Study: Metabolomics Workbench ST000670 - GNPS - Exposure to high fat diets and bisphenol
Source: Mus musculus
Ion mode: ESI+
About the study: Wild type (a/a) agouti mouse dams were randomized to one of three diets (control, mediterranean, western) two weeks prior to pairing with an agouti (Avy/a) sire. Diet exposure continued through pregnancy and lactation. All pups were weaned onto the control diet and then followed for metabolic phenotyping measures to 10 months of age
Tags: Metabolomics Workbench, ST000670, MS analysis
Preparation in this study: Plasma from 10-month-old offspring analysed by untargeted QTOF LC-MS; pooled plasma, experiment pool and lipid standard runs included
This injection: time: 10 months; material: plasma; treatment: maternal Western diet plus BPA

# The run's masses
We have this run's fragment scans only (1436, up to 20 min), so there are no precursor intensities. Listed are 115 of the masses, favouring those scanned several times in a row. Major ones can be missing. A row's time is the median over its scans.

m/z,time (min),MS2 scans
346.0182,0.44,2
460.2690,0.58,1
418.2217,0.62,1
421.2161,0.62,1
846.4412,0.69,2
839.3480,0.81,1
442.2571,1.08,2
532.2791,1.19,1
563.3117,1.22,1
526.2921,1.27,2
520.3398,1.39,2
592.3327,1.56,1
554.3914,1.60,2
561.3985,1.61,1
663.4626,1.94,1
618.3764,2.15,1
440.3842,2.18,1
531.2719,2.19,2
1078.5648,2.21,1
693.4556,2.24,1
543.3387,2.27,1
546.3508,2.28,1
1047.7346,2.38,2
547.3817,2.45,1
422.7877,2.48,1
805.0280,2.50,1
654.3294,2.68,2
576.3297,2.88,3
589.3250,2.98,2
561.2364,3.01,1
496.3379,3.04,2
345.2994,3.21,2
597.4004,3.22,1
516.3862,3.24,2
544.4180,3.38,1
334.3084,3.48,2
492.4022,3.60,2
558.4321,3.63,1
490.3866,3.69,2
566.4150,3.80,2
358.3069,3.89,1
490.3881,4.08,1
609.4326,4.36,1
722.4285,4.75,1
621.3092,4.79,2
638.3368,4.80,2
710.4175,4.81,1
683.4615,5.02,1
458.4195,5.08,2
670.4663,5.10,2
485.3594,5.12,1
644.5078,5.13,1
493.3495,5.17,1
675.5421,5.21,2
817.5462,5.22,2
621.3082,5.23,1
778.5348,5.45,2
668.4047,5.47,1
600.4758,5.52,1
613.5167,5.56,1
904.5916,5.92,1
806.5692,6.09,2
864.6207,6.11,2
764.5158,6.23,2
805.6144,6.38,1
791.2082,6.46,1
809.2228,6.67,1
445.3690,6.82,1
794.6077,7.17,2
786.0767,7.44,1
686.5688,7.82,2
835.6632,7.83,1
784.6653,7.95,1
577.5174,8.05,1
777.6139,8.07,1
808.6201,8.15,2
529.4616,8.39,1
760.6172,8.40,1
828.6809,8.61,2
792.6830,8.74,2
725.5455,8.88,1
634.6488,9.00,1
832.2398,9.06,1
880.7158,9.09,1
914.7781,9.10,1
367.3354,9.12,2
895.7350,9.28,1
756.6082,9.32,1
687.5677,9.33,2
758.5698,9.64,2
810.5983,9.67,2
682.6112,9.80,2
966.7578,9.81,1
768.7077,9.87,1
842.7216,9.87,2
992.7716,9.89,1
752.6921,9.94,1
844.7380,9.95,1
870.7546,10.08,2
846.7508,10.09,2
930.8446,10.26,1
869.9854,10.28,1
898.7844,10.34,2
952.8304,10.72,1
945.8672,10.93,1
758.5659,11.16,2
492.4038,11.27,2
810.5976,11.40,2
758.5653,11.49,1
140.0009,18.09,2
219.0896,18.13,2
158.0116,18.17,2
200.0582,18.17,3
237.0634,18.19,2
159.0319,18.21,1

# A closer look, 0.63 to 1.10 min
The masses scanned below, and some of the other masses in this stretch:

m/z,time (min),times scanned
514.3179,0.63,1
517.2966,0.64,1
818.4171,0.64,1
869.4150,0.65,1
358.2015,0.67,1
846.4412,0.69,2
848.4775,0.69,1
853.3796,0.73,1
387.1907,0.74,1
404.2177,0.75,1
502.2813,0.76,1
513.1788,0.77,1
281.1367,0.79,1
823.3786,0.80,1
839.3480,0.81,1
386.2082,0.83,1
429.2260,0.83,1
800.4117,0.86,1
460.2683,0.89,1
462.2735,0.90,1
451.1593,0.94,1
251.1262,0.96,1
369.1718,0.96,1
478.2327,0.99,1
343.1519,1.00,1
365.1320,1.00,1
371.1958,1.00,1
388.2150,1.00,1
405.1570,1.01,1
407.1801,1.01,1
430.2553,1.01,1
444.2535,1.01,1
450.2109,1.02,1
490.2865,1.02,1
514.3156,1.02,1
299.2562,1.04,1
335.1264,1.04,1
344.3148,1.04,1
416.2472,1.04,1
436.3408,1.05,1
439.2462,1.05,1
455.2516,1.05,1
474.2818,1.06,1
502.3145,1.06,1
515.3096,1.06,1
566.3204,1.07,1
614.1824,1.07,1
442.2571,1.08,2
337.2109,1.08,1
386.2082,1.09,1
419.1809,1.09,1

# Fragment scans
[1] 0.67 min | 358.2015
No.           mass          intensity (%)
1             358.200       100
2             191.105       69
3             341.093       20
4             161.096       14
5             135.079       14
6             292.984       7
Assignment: [M+NH4]+ of C21H24O4, probably Bisphenol A diglycidyl ether, CC(C)(c1ccc(OCC2CO2)cc1)c1ccc(OCC2CO2)cc1. (p = 0.87). Likely class: Benzene and substituted derivatives.
Ranked candidates for C21H24O4 [M+NH4]+: Bisphenol A diglycidyl ether, CC(C)(c1ccc(OCC2CO2)cc1)c1ccc(OCC2CO2)cc1 87%; other 13%
Peaks: 358.200 C21H28NO4+ precursor; 191.105 C12H15O2+ loss of C9H13NO2; 161.096 C11H13O+ loss of C10H15NO3; 135.079 C9H11O+

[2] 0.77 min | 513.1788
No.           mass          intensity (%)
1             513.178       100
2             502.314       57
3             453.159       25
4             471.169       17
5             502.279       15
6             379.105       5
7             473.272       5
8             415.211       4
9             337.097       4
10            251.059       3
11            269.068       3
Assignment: Losses from the precursor: C2H2O to 471.169, C2H4O2 to 453.159. No confident formula. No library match.

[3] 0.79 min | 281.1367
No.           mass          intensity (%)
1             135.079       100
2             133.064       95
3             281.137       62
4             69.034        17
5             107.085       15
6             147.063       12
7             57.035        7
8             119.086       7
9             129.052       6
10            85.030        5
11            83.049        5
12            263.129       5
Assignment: Losses from the precursor: C6H10O4 to 135.079. Low-mass fragments fit 107.085 C8H11+, 83.049 C5H7O+. No confident formula. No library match.

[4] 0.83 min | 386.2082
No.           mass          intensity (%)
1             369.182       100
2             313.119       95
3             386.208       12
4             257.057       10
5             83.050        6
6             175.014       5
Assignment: Best ion formula, uncertain: C19H33NO5P+. (p = 0.57).
Peaks: 386.208 C19H33NO5P+ precursor; 369.182 C19H30O5P+ loss of NH3; 313.119 C15H22O5P+ loss of C4H11N; 257.057 C11H14O5P+ loss of C8H19N; 175.014 C6H8O4P+; 83.050 C5H7O+

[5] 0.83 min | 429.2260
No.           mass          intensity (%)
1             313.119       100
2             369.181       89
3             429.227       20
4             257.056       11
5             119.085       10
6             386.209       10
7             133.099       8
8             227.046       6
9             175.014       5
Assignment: Best ion formula, uncertain: C25H33O6+. This scan alone may not settle the call.

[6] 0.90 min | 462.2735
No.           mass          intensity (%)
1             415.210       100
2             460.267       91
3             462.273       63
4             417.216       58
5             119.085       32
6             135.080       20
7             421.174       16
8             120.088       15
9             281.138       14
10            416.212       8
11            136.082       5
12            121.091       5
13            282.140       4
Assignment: Losses from the precursor: C2H7N to 417.216. Low-mass fragments fit 119.085 C9H11+. No confident formula. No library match.

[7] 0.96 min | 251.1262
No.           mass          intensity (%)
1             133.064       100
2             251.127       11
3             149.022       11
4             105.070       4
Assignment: Ion C14H19O4+, likely [M+H]+ of C14H18O4; structure open. (p = 0.81). Likely class: Benzene and substituted derivatives.
Peaks: 251.127 C14H19O4+ precursor; 149.022 C8H5O3+ loss of C6H14O; 133.064 C9H9O+ loss of C5H10O3; 105.070 C8H9+ loss of C6H10O4

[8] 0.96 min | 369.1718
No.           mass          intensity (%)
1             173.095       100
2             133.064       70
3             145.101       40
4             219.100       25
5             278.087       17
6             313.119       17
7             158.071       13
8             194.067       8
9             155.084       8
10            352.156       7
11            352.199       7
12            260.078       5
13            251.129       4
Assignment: Low-mass fragments fit 158.071 C9H8N3+, 155.084 C12H11+, 145.101 C11H13+. No confident formula. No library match.

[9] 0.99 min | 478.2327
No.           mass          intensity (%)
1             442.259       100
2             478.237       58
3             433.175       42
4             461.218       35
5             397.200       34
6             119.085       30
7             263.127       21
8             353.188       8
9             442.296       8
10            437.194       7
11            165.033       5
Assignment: Losses from the precursor: C2H7N to 433.175. Low-mass fragments fit 119.085 C9H11+. No confident formula. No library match.

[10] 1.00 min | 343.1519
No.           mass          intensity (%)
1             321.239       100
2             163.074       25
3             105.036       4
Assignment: Best ion formula, uncertain: C20H23O5+. This scan alone may not settle the call. Much of the strong signal is not assigned to this ion.

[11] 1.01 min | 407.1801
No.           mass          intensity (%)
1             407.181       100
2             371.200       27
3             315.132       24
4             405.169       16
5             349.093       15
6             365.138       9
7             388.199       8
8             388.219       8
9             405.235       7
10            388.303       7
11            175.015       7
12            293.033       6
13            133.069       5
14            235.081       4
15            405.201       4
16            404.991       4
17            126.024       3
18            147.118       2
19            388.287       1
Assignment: Best ion formula, uncertain: C23H28NaO5+. This ion alone may not settle the call.

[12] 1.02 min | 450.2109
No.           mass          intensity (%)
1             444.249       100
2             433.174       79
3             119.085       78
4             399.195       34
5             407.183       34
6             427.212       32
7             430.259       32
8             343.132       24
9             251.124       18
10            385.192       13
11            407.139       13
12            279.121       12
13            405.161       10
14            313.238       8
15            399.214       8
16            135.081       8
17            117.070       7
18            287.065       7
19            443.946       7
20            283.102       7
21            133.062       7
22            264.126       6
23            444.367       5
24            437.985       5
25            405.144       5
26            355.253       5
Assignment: Low-mass fragments fit 119.085 C9H11+, 117.070 C9H9+. No confident formula. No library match.

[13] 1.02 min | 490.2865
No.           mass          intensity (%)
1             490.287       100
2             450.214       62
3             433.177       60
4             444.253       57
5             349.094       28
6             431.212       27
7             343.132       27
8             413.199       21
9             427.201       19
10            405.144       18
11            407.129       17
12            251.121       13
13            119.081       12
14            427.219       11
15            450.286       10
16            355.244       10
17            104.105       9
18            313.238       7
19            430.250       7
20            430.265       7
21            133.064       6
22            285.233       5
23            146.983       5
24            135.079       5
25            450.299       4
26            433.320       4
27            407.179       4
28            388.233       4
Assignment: Losses from the precursor: C3H9N to 431.212, C2H4O2 to 430.265. Low-mass fragments fit 119.081 C4H11N2O2+. No confident formula. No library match.

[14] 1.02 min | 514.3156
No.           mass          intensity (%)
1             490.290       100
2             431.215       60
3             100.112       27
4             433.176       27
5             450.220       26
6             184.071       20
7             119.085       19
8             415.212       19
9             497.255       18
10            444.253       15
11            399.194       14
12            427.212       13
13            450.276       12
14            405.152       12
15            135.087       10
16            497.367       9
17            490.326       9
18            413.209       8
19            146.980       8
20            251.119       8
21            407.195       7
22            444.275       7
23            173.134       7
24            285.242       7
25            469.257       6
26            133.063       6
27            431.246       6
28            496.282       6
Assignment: Low-mass fragments fit 119.085 C9H11+, 100.112 C6H14N+. No confident formula. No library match.

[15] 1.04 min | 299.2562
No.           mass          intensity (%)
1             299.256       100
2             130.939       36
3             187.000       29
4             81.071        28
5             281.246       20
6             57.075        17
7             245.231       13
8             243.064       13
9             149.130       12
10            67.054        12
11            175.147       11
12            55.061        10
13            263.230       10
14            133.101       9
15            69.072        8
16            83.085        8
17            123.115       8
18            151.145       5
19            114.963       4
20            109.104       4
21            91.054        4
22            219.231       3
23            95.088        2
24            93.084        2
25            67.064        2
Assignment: Losses from the precursor: H2O to 281.246. Low-mass fragments fit 91.054 C7H7+, 83.085 C6H11+, 67.054 C5H7+. No confident formula. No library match.

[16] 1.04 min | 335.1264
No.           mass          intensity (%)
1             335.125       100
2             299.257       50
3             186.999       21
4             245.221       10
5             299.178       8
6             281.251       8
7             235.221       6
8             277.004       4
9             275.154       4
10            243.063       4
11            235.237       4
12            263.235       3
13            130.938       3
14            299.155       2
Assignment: Composition C19H20NaO4+; not identified further. This ion alone may not settle the call.

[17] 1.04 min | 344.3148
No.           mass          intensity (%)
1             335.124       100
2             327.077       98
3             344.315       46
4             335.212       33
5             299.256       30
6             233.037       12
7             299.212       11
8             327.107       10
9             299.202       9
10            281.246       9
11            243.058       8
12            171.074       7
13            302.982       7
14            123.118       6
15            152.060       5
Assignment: Best ion formula, uncertain: C20H42NO3+. Much of the strong signal is not assigned to this ion.

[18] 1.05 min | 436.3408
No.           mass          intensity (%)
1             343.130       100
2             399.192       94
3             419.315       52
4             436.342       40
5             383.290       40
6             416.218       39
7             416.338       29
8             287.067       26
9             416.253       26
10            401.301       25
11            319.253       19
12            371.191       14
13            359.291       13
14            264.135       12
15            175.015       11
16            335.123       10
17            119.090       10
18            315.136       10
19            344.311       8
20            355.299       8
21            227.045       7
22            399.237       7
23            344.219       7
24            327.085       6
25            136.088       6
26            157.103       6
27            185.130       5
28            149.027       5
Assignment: Best ion formula, uncertain: C26H46NO4+. Much of the strong signal is not assigned to this ion.

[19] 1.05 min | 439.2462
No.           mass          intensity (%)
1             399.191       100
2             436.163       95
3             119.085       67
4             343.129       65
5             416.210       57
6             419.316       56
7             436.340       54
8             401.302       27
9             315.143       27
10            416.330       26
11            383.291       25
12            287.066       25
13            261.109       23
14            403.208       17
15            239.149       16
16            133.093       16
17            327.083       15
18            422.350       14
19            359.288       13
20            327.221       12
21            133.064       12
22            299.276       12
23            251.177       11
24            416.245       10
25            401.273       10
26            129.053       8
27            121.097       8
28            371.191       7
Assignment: Losses from the precursor: SO3 to 359.288. Low-mass fragments fit 121.097 C4H13N2O2+, 119.085 C9H11+. No confident formula. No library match.

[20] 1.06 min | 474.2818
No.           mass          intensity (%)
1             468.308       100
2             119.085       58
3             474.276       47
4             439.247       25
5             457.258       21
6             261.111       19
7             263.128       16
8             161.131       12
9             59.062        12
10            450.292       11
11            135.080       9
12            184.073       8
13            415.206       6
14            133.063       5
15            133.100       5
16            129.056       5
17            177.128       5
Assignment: Low-mass fragments fit 161.131 C12H17+, 135.080 C9H11O+, 119.085 C9H11+. No confident formula. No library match.

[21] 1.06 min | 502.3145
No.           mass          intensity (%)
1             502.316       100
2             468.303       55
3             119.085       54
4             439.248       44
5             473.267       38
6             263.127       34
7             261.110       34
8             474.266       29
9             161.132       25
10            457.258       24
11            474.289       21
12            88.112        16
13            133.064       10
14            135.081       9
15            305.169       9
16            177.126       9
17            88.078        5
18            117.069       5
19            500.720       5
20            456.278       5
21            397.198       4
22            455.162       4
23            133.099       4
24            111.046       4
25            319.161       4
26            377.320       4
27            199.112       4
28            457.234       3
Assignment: Low-mass fragments fit 161.132 C12H17+, 119.085 C9H11+, 117.069 C9H9+, 88.112 C5H14N+. No confident formula. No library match.

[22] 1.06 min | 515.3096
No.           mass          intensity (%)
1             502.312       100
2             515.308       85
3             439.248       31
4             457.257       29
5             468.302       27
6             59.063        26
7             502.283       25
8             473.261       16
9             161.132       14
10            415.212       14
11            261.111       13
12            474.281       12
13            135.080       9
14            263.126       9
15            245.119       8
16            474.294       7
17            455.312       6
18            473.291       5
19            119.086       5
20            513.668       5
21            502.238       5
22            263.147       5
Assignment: Losses from the precursor: C3H6 to 473.261. Low-mass fragments fit 161.132 C12H17+. No confident formula. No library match.

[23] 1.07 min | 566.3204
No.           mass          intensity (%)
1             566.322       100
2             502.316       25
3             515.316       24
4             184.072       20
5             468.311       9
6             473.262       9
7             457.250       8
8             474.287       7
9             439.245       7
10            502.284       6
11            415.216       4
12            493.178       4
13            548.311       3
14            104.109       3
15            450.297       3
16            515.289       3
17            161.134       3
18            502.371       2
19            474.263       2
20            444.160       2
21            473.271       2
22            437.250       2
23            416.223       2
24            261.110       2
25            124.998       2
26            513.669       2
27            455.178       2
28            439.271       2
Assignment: Composition C28H50NNaO7P+; not identified further. This scan alone may not settle the call.

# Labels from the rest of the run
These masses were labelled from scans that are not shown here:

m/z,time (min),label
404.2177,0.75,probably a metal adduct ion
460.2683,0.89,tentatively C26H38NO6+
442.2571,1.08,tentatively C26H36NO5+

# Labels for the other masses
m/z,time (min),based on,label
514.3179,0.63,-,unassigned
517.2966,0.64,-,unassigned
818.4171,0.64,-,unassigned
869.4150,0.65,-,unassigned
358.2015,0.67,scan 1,"likely Bisphenol A diglycidyl ether, C21H24O4 [M+NH4]+, usually a lab contaminant"
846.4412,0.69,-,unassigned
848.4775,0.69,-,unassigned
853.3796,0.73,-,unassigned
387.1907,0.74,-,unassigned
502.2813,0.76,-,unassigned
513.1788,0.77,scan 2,unassigned
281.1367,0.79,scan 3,unassigned
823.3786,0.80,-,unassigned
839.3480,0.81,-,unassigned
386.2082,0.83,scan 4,tentatively C19H33NO5P+
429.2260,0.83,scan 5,tentatively C25H33O6+
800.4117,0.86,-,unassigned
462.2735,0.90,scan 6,unassigned
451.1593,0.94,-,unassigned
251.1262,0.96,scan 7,probably C14H18O4 [M+H]+
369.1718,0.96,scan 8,unassigned
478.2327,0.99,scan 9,unassigned
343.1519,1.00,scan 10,tentatively C20H23O5+ (the spectrum may be mixed)
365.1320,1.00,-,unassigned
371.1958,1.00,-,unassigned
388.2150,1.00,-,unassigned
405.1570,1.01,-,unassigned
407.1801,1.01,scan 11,tentatively C23H28NaO5+
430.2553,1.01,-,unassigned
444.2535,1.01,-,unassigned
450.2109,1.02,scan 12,unassigned
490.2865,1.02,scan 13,unassigned
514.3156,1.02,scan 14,unassigned
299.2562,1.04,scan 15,unassigned
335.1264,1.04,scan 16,probably C19H20NaO4+
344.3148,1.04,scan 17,tentatively C20H42NO3+ (the spectrum may be mixed)
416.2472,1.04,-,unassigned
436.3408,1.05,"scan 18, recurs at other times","tentatively C26H46NO4+ (the spectrum may be mixed) (perhaps background, or a peak's tail)"
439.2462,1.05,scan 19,unassigned
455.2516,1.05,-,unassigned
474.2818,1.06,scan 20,unassigned
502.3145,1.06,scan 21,unassigned
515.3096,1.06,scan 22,unassigned
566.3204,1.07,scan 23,probably C28H50NNaO7P+
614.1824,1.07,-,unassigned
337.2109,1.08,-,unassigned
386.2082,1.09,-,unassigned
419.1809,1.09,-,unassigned